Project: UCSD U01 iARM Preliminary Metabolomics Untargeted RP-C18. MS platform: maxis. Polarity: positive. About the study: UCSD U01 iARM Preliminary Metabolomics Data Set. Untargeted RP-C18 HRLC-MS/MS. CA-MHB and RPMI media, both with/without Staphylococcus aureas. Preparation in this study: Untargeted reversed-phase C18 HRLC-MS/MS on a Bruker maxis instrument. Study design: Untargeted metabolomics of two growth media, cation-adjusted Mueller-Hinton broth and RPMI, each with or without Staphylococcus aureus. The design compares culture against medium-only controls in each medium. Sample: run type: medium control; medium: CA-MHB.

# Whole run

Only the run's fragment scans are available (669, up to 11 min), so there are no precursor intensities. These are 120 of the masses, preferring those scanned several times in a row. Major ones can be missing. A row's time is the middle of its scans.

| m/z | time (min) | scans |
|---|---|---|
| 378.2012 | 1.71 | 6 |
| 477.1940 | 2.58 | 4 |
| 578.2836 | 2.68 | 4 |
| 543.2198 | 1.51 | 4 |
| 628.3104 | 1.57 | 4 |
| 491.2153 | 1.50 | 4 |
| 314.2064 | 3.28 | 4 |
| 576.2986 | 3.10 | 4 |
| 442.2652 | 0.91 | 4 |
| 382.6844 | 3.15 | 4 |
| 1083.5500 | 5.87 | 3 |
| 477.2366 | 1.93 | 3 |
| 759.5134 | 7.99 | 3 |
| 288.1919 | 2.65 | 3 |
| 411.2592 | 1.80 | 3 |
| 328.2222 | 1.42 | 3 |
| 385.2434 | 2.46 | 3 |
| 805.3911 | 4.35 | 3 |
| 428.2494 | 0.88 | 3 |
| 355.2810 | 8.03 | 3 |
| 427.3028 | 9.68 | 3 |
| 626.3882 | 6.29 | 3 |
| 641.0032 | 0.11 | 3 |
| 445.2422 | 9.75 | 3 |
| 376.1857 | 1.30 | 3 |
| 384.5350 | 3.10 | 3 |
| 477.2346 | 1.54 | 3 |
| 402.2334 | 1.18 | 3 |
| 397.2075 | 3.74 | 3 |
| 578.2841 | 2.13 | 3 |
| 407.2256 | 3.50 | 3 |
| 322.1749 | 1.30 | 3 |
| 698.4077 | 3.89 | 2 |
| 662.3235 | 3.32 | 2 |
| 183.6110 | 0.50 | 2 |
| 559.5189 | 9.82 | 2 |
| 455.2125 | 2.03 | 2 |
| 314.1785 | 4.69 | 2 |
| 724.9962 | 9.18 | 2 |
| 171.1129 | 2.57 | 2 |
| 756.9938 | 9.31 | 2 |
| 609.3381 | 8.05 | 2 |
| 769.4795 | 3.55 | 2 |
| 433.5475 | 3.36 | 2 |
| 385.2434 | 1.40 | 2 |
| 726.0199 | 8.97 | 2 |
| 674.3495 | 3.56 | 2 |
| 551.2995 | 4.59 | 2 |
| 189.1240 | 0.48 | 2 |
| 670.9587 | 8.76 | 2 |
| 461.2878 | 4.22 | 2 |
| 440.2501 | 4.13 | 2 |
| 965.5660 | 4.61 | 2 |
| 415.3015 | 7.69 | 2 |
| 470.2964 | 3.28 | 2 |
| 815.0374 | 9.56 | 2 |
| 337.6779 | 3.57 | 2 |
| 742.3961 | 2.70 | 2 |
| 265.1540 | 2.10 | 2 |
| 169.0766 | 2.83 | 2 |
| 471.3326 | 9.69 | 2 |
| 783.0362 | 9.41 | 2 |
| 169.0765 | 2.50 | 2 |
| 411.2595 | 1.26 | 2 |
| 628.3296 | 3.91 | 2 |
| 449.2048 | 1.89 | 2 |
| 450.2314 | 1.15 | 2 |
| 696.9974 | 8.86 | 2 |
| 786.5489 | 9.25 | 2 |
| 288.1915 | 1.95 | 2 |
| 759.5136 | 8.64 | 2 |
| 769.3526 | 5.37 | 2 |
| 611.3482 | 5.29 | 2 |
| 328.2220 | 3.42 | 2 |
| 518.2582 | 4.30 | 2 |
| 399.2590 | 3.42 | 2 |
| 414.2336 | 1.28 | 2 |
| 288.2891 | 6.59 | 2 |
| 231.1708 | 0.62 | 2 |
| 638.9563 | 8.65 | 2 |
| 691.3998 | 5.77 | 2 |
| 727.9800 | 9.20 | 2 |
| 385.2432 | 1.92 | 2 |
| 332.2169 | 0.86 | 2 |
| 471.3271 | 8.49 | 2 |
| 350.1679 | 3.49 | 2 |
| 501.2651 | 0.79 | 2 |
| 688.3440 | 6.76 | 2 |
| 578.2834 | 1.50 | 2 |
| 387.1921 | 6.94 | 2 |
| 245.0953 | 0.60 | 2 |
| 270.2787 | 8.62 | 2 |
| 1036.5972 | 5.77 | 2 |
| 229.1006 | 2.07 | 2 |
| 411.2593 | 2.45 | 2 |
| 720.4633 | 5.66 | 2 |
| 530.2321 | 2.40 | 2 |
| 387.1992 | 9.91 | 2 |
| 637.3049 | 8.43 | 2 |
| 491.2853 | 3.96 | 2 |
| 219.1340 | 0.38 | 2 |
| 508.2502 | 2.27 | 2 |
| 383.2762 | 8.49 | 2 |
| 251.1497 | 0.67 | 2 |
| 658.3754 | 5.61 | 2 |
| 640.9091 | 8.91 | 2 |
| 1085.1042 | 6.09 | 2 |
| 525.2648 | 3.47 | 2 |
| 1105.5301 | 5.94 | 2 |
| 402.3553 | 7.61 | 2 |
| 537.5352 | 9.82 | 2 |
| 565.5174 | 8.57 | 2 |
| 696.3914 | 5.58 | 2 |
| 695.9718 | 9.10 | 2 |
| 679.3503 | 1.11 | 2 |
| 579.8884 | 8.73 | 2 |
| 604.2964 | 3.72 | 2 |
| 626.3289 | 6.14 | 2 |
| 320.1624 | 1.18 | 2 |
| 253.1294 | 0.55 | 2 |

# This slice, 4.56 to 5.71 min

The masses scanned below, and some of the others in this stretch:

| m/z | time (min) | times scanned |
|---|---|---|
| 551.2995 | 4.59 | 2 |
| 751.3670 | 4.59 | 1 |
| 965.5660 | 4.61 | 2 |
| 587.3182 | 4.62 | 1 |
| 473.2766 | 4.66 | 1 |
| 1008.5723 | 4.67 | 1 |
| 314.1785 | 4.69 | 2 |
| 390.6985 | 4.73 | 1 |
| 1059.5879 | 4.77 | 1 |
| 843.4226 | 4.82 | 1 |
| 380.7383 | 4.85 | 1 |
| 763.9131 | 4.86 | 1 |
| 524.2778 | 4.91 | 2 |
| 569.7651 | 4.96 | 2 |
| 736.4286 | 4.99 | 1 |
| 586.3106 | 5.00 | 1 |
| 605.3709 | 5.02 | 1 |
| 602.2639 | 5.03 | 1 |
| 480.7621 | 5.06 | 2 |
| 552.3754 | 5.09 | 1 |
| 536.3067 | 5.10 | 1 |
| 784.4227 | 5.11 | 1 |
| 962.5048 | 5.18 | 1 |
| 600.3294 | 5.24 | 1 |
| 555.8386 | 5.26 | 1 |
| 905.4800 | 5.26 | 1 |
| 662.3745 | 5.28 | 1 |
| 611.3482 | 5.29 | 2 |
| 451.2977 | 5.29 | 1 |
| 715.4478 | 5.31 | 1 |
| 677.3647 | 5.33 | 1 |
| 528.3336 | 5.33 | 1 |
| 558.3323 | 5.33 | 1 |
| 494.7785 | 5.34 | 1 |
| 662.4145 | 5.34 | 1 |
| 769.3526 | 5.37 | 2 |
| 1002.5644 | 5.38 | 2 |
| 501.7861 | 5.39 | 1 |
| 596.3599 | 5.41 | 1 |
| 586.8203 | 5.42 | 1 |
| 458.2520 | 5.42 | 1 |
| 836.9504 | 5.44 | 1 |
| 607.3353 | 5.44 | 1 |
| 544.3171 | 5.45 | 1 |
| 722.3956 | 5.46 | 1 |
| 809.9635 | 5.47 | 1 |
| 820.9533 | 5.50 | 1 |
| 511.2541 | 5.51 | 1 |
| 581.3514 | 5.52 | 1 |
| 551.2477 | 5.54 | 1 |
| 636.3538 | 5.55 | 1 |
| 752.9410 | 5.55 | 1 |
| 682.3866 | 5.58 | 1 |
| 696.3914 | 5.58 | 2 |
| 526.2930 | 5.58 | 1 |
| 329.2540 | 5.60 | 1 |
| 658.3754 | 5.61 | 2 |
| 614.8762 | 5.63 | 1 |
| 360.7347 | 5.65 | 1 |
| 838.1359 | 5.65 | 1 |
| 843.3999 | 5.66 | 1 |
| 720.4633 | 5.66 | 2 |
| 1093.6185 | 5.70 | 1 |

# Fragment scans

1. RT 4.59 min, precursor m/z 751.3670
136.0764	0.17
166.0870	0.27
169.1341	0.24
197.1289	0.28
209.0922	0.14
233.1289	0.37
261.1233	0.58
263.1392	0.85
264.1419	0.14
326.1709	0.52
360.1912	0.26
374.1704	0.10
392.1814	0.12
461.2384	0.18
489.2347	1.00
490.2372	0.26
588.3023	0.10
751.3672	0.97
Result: Likely CC(C)C(NC(=O)C1CCCN1C(=O)C(N)Cc1ccc(O)cc1)C(=O)NC(CCC(=O)O)C(=O)N1CCCC1C(=O)NC(Cc1ccccc1)C(=O)O or a close isomer (C38H50N6O10, [M+H]+). Confidence 0.78.
Assigned peaks: 136.0764 = C8H10NO+ | 166.0870 = C9H12NO2+ | 169.1341 = C9H17N2O+ | 197.1289 = C10H17N2O2+ | 209.0922 = C10H13N2O3+ | 233.1289 = C13H17N2O2+ | 263.1392 = C14H19N2O3+ | 751.3672 = precursor

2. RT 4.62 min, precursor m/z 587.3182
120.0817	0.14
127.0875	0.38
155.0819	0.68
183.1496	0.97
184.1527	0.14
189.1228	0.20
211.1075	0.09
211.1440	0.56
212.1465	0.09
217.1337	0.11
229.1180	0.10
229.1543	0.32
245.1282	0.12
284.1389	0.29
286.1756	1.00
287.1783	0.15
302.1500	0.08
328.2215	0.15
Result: Ion C29H43N6O7+, likely [M+H]+ of C29H42N6O7; structure open. Confidence 0.96.
Assigned peaks: 120.0817 = C8H10N+ | 127.0875 = C6H11N2O+ | 155.0819 = C7H11N2O2+ | 183.1496 = C10H19N2O+ | 211.1075 = C10H15N2O3+ | 211.1440 = C11H19N2O2+ | 217.1337 = C13H17N2O+ | 229.1543 = C11H21N2O3+
Candidates for C29H42N6O7 [M+H]+, with the chance of each: CC(C)CC(NC(=O)C1CCCN1C(=O)C(Cc1ccccc1)NC(=O)C1CCCN1C(=O)CN)C(=O)NCC(=O)O (in silico) (0.09) | CCC(C)C(NC(=O)C1CCCN1C(=O)C(Cc1ccccc1)NC(=O)C1CCCN1C(=O)CN)C(=O)NCC(=O)O (in silico) (0.03) | none of these (0.88)

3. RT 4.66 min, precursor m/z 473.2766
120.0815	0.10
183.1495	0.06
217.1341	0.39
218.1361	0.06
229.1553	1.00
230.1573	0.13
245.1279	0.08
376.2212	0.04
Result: Ion C25H37N4O5+, likely [M+H]+ of C25H36N4O5; structure open. Confidence 1.00.
Assigned peaks: 120.0815 = C8H10N+ | 183.1495 = C10H19N2O+ | 217.1341 = C13H17N2O+ | 229.1553 = C11H21N2O3+ | 376.2212 = C20H30N3O4+ (C5H7NO lost)
Candidates for C25H36N4O5 [M+H]+, with the chance of each: CCC(C)C(NC(=O)C1CCCN1C(=O)C(Cc1ccccc1)NC(=O)C1CCCN1)C(=O)O (in silico) (0.19) | CC(C)CC(NC(=O)C1CCCN1C(=O)C(Cc1ccccc1)NC(=O)C1CCCN1)C(=O)O (in silico) (0.03) | none of these (0.78)

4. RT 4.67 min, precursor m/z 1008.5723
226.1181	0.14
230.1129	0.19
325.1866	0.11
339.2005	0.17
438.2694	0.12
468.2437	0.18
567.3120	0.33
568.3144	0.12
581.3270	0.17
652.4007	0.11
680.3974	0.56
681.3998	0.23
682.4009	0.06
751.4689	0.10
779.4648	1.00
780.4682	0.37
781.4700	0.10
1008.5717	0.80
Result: Tentatively CCC(C)C(NC(=O)C(CCC(=O)O)NC(=O)C(CC(C)C)NC(=O)C(CCC(N)=O)NC(=O)C1CCCN1C(=O)C(N)C(C)C)C(=O)NC(C(=O)N1CCCC1C(=O)NC(CC(N)=O)C(=O)O)C(C)C or a related isomer (C46H77N11O14, [M+H]+). Confidence 0.63.

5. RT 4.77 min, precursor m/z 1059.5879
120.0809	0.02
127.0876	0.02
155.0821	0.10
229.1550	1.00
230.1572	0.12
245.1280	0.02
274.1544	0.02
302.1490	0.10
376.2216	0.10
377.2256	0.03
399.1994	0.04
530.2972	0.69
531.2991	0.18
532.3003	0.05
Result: The ion is C54H79N10O12+. Confidence 0.98.
Assigned peaks: 155.0821 = C7H11N2O2+

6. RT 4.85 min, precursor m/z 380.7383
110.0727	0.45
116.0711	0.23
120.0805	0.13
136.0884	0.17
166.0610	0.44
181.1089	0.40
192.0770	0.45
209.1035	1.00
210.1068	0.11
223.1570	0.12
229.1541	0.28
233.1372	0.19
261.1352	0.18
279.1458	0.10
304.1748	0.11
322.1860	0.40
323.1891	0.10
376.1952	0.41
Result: By mass alone: 116.0711 C5H10NO2+. No confident formula. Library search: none.

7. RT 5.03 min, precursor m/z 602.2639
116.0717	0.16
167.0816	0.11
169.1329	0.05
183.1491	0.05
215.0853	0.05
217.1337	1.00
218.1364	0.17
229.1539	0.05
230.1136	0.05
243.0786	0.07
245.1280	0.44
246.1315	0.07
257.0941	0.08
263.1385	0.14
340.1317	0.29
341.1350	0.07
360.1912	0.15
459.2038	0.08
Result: Ion C29H40N5O7S+, likely [M+H]+ of C29H39N5O7S; structure open. Confidence 0.96.
Assigned peaks: 116.0717 = C5H10NO2+ | 167.0816 = C8H11N2O2+ | 183.1491 = C10H19N2O+ | 217.1337 = C13H17N2O+ | 229.1539 = C11H21N2O3+ | 230.1136 = C9H16N3O4+
Candidates for C29H39N5O7S [M+H]+, with the chance of each: CSCCC(NC(=O)C1CCC(=O)N1)C(=O)N1CCCC1C(=O)NC(Cc1ccccc1)C(=O)N1CCCC1C(=O)O (in silico) (0.22) | none of these (0.78)

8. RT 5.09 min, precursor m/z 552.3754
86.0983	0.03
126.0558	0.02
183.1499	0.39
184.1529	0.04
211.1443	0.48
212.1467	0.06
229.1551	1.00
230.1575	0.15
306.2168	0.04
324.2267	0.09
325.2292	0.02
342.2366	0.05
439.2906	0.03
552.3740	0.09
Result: Ion C28H50N5O6+, likely [M+H]+ of C28H49N5O6; structure open. Confidence 0.98. Class: Carboxylic acids and derivatives.
Assigned peaks: 183.1499 = C10H19N2O+ | 211.1443 = C11H19N2O2+ | 229.1551 = C11H21N2O3+ | 552.3740 = precursor
Candidates for C28H49N5O6 [M+H]+, with the chance of each: CC(C)CC(N)C(=O)N1CCCC1C(=O)NC(CC(C)C)C(=O)N1CCCC1C(=O)NC(CC(C)C)C(=O)O (0.33) | CCC(C)C(N)C(=O)N1CCCC1C(=O)NC(C(=O)N1CCCC1C(=O)NC(C(=O)O)C(C)CC)C(C)CC (in silico) (0.10) | none of these (0.57)

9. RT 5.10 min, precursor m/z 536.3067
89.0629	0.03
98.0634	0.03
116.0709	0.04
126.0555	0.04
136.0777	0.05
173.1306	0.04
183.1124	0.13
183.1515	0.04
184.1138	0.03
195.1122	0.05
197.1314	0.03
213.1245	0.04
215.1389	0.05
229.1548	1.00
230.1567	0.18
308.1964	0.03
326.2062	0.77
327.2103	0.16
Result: Ion C26H42N5O7+, likely [M+H]+ of C26H41N5O7; structure open. Confidence 0.97.
Assigned peaks: 126.0555 = C6H8NO2+ | 136.0777 = C8H10NO+ | 173.1306 = C8H17N2O2+ | 183.1124 = C9H15N2O2+ | 183.1515 = C10H19N2O+ | 215.1389 = C10H19N2O3+ | 229.1548 = C11H21N2O3+
Candidates for C26H41N5O7 [M+H]+, with the chance of each: CCC(C)C(NC(=O)C1CCCN1C(=O)C1CCCN1C(=O)C(NC(=O)C1CCC(=O)N1)C(C)C)C(=O)O (in silico) (0.10) | CC(C)CC(NC(=O)C1CCCN1C(=O)C1CCCN1C(=O)C(NC(=O)C1CCC(=O)N1)C(C)C)C(=O)O (in silico) (0.06) | none of these (0.84)

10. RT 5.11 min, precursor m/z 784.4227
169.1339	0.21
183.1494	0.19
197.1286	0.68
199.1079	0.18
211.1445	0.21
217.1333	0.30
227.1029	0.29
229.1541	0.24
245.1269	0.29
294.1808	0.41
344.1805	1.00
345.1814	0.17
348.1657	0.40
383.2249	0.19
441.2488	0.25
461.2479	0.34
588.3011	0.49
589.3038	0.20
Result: Ion C39H58N7O10+, likely [M+H]+ of C39H57N7O10; structure open. Confidence 0.94.
Assigned peaks: 169.1339 = C9H17N2O+ | 183.1494 = C10H19N2O+ | 197.1286 = C10H17N2O2+ | 199.1079 = C9H15N2O3+ | 211.1445 = C11H19N2O2+ | 217.1333 = C13H17N2O+ | 229.1541 = C11H21N2O3+
Candidates for C39H57N7O10 [M+H]+, with the chance of each: CC(C)C(NC(=O)C(CCC(=O)O)NC(=O)C1CCCN1C(=O)C(Cc1ccccc1)NC(=O)C1CCCN1C(=O)C(NC(=O)C1CCCN1)C(C)C)C(=O)O (in silico) (0.07) | CC(C)C(N)C(=O)N1CCCC1C(=O)N1CCCC1C(=O)NC(Cc1ccccc1)C(=O)N1CCCC1C(=O)NC(CCC(=O)O)C(=O)NC(C(=O)O)C(C)C (in silico) (0.04) | none of these (0.89)

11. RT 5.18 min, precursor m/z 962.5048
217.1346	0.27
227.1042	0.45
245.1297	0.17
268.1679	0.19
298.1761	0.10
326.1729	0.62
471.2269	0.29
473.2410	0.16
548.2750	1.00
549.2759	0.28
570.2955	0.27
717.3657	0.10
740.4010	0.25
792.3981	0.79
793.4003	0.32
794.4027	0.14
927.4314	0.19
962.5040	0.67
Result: Ion C48H68N9O12+, likely [M+H]+ of C48H67N9O12; structure open. Confidence 0.84.
Assigned peaks: 217.1346 = C13H17N2O+ | 245.1297 = C14H17N2O2+ | 962.5040 = precursor
Candidates for C48H67N9O12 [M+H]+, with the chance of each: CC(NC(=O)C(N)C(C)C)C(=O)N1CCCC1C(=O)NC(Cc1ccccc1)C(=O)N1CCCC1C(=O)NC(CCC(=O)O)C(=O)NC(C(=O)NC(Cc1ccccc1)C(=O)NCC(=O)O)C(C)C (in silico) (0.14) | none of these (0.86)

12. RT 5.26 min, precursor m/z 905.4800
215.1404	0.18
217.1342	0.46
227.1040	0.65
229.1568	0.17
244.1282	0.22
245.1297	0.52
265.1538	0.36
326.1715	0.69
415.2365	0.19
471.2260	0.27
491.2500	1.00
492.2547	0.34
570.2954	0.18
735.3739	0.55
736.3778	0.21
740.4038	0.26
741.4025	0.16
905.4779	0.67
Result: Likely CC(NC(=O)C(N)C(C)C)C(=O)N1CCCC1C(=O)NC(Cc1ccccc1)C(=O)N1CCCC1C(=O)NC(CCC(=O)O)C(=O)NC(C(=O)NC(Cc1ccccc1)C(=O)O)C(C)C or a close isomer (C46H64N8O11, [M+H]+). Confidence 0.75.
Assigned peaks: 215.1404 = C10H19N2O3+ | 217.1342 = C13H17N2O+ | 229.1568 = C11H21N2O3+ | 245.1297 = C14H17N2O2+ | 905.4779 = precursor

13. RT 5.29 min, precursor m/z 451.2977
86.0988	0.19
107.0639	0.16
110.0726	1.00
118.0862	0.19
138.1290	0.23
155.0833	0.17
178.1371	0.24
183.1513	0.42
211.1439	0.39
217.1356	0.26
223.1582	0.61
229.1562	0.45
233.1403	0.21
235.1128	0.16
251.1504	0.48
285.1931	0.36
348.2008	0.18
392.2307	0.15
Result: By mass alone: 138.1290 C9H16N+, 118.0862 C5H12NO2+. No confident formula. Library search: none.

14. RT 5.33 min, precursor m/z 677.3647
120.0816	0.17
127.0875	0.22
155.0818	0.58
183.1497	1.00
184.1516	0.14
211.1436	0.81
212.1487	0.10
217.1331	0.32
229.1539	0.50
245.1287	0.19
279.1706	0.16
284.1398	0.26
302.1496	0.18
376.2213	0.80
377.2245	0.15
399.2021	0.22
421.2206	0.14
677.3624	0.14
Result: Ion C36H49N6O7+, likely [M+H]+ of C36H48N6O7; structure open. Confidence 0.96.
Assigned peaks: 120.0816 = C8H10N+ | 127.0875 = C6H11N2O+ | 155.0818 = C7H11N2O2+ | 183.1497 = C10H19N2O+ | 211.1436 = C11H19N2O2+ | 217.1331 = C13H17N2O+ | 229.1539 = C11H21N2O3+ | 245.1287 = C14H17N2O2+ | 284.1398 = C16H18N3O2+ | 677.3624 = precursor

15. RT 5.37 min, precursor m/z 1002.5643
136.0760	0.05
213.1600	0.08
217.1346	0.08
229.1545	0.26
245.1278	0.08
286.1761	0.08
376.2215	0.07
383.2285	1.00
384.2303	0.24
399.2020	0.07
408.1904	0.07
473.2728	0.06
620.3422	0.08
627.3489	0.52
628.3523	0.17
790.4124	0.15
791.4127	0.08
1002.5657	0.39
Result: Ion C52H76N9O11+, likely [M+H]+ of C52H75N9O11; structure open. Confidence 0.88.
Assigned peaks: 136.0760 = C8H10NO+ | 217.1346 = C13H17N2O+ | 1002.5657 = precursor

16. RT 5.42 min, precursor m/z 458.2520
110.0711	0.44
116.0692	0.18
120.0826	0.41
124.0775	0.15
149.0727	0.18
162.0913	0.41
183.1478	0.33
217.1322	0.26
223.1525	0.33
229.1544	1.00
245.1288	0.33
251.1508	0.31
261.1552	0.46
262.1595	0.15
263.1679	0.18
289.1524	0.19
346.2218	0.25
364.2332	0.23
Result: By mass alone: 116.0692 C5H10NO2+. No confident formula. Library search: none.

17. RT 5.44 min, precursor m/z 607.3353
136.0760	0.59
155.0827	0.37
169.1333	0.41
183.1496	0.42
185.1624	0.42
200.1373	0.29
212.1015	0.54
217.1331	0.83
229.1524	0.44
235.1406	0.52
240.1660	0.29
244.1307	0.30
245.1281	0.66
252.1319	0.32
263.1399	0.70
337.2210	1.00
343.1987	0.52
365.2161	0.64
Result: No confident formula. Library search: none.

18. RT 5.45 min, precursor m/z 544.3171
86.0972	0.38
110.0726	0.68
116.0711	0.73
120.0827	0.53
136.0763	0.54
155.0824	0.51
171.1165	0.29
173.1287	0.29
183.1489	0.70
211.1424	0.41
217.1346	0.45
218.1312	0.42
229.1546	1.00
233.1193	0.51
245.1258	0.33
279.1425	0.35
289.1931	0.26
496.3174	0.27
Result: Precursor loses CH4S to 496.3174. By mass alone: 116.0711 C5H10NO2+, 86.0972 C5H12N+. Possible markers: 86.0972 (leucine or isoleucine immonium). No confident formula. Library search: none.

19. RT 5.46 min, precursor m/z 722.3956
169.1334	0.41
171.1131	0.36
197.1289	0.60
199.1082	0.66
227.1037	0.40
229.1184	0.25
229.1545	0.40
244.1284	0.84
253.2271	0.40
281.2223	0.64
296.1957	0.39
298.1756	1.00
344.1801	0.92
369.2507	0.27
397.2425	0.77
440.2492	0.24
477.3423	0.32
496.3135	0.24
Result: No confident formula. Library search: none.

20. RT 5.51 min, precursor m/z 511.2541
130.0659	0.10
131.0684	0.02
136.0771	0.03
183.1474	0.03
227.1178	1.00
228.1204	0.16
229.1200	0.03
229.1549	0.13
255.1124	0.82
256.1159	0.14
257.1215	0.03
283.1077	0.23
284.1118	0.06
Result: Ion C27H35N4O6+, likely [M+H]+ of C27H34N4O6; structure open. Confidence 0.95.
Assigned peaks: 130.0659 = C9H8N+ | 227.1178 = C14H15N2O+ | 229.1549 = C11H21N2O3+

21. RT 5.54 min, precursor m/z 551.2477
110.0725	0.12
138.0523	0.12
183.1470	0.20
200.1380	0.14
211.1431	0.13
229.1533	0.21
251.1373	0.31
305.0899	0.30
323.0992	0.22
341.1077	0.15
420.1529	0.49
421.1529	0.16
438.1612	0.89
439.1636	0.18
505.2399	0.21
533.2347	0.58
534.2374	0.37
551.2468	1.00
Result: Ion C27H36N4NaO7+, likely [M+Na]+ of C27H36N4O7; structure open. Confidence 0.77.
Assigned peaks: 110.0725 = C5H8N3+ | 183.1470 = C8H20N2NaO+ | 420.1529 = C21H23N3NaO5+ | 505.2399 = C26H34N4NaO5+ (CH2O2 lost) | 533.2347 = C27H34N4NaO6+ (H2O lost) | 551.2468 = precursor

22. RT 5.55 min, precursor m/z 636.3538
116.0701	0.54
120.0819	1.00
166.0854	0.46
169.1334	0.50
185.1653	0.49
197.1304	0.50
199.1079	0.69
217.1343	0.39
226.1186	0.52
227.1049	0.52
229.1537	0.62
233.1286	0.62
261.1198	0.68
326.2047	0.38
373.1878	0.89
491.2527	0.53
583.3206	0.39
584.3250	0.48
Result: By mass alone: 116.0701 C5H10NO2+. No confident formula. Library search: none.

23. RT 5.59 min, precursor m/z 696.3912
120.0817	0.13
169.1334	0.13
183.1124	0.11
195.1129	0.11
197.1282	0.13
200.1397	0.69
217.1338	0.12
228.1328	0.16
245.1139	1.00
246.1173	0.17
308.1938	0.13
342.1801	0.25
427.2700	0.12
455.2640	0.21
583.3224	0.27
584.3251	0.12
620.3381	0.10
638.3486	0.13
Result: By mass alone: 120.0817 C8H10N+. No confident formula. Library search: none.

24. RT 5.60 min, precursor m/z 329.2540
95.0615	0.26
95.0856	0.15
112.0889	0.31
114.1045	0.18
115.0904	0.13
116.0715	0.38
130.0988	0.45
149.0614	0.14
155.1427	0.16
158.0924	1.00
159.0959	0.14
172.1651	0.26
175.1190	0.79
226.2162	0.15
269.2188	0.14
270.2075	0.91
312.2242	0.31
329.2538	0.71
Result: [M+H]+ of C16H32N4O3. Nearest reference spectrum C10:0 N-Acyl Arginine, CCCCCCCCCC(=O)NC(CCCN=C(N)N)C(=O)O; the fit is partial, so an isomer is as likely.
Assigned peaks: 95.0615 = C5H7N2+ | 95.0856 = C7H11+ | 116.0715 = C5H10NO2+ | 130.0988 = C5H12N3O+ | 155.1427 = C10H19O+ | 158.0924 = C6H12N3O2+ | 175.1190 = C6H15N4O2+ | 226.2162 = C14H28NO+ | 270.2075 = C15H28NO3+ (CH5N3 lost) | 329.2538 = precursor

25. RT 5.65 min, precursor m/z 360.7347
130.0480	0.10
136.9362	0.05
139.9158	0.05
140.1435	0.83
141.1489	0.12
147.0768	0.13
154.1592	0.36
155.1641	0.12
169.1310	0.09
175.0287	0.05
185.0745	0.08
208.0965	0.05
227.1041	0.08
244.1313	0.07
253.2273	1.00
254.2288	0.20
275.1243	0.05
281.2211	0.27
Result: By mass alone: 154.1592 C10H20N+, 140.1435 C9H18N+. No confident formula. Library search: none.

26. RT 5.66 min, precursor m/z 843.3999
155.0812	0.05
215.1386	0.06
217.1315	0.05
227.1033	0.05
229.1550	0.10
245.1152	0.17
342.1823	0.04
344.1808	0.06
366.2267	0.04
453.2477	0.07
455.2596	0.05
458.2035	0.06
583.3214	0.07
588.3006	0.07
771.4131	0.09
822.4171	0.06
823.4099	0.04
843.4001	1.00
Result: Best ion formula, uncertain: C41H56N8NaO10+. This ion alone may not settle the call. Confidence 0.73.

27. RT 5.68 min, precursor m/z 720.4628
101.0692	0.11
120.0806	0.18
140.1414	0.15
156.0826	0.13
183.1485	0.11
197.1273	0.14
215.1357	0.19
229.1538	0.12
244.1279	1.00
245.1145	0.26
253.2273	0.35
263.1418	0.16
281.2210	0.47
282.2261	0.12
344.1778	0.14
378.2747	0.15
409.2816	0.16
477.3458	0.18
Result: No confident formula. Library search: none.

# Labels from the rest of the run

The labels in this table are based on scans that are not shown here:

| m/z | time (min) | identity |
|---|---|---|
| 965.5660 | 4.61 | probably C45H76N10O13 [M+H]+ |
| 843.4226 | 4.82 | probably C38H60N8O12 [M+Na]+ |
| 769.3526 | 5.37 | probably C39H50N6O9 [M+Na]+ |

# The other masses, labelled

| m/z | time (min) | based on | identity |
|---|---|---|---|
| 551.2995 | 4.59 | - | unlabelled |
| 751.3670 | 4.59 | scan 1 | likely CC(C)C(NC(=O)C1CCCN1C(=O)C(N)Cc1ccc(O)cc1)C(=O)NC(CCC(=O)O)C(=O)N1CCCC1C(=O)NC(Cc1ccccc1)C(=O)O or an isomer, C38H50N6O10 [M+H]+ |
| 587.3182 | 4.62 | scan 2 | probably C29H42N6O7 [M+H]+ |
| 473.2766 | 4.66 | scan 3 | probably C25H36N4O5 [M+H]+ |
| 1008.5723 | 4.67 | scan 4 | tentatively CCC(C)C(NC(=O)C(CCC(=O)O)NC(=O)C(CC(C)C)NC(=O)C(CCC(N)=O)NC(=O)C1CCCN1C(=O)C(N)C(C)C)C(=O)NC(C(=O)N1CCCC1C(=O)NC(CC(N)=O)C(=O)O)C(C)C or an isomer, C46H77N11O14 [M+H]+ |
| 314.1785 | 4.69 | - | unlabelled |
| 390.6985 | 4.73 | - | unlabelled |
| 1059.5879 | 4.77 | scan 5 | C54H79N10O12+ |
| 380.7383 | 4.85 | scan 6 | unlabelled |
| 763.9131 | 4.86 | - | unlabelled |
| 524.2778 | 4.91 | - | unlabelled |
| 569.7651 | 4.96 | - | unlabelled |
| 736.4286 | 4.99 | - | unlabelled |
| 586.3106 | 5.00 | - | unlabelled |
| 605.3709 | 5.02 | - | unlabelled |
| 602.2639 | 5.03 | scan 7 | probably C29H39N5O7S [M+H]+ |
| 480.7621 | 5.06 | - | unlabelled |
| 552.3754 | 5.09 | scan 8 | probably C28H49N5O6 [M+H]+ |
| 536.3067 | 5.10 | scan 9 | probably C26H41N5O7 [M+H]+ |
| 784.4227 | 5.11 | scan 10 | probably C39H57N7O10 [M+H]+ |
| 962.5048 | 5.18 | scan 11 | probably C48H67N9O12 [M+H]+ |
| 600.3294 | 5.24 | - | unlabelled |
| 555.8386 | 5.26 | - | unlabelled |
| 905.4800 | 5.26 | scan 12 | likely CC(NC(=O)C(N)C(C)C)C(=O)N1CCCC1C(=O)NC(Cc1ccccc1)C(=O)N1CCCC1C(=O)NC(CCC(=O)O)C(=O)NC(C(=O)NC(Cc1ccccc1)C(=O)O)C(C)C or an isomer, C46H64N8O11 [M+H]+ |
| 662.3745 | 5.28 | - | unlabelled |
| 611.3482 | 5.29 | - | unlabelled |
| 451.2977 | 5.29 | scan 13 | unlabelled |
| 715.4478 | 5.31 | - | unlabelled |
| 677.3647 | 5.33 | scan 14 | probably C36H48N6O7 [M+H]+ |
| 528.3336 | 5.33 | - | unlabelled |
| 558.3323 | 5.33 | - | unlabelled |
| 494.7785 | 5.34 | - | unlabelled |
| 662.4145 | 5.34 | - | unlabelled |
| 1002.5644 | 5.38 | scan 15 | probably C52H75N9O11 [M+H]+ |
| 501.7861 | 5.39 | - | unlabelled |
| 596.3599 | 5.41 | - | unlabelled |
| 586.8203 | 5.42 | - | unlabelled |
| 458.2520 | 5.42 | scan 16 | unlabelled |
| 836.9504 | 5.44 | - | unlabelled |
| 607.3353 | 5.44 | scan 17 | unlabelled |
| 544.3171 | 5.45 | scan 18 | unlabelled |
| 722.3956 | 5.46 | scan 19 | unlabelled |
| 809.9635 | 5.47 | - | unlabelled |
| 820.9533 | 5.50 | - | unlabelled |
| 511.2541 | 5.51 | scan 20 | probably C27H34N4O6 [M+H]+ |
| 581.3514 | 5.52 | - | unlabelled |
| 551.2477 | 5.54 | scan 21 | probably C27H36N4O7 [M+Na]+ |
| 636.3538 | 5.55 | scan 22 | unlabelled |
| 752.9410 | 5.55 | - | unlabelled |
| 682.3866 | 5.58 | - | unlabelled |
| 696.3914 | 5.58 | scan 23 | unlabelled |
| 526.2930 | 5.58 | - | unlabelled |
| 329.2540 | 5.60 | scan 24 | tentatively C10:0 N-Acyl Arginine or an isomer, C16H32N4O3 [M+H]+ |
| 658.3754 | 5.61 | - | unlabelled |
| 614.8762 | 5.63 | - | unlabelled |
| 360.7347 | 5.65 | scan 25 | unlabelled |
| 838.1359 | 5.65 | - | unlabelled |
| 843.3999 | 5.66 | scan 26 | tentatively C41H56N8NaO10+ |
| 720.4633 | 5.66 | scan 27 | unlabelled |
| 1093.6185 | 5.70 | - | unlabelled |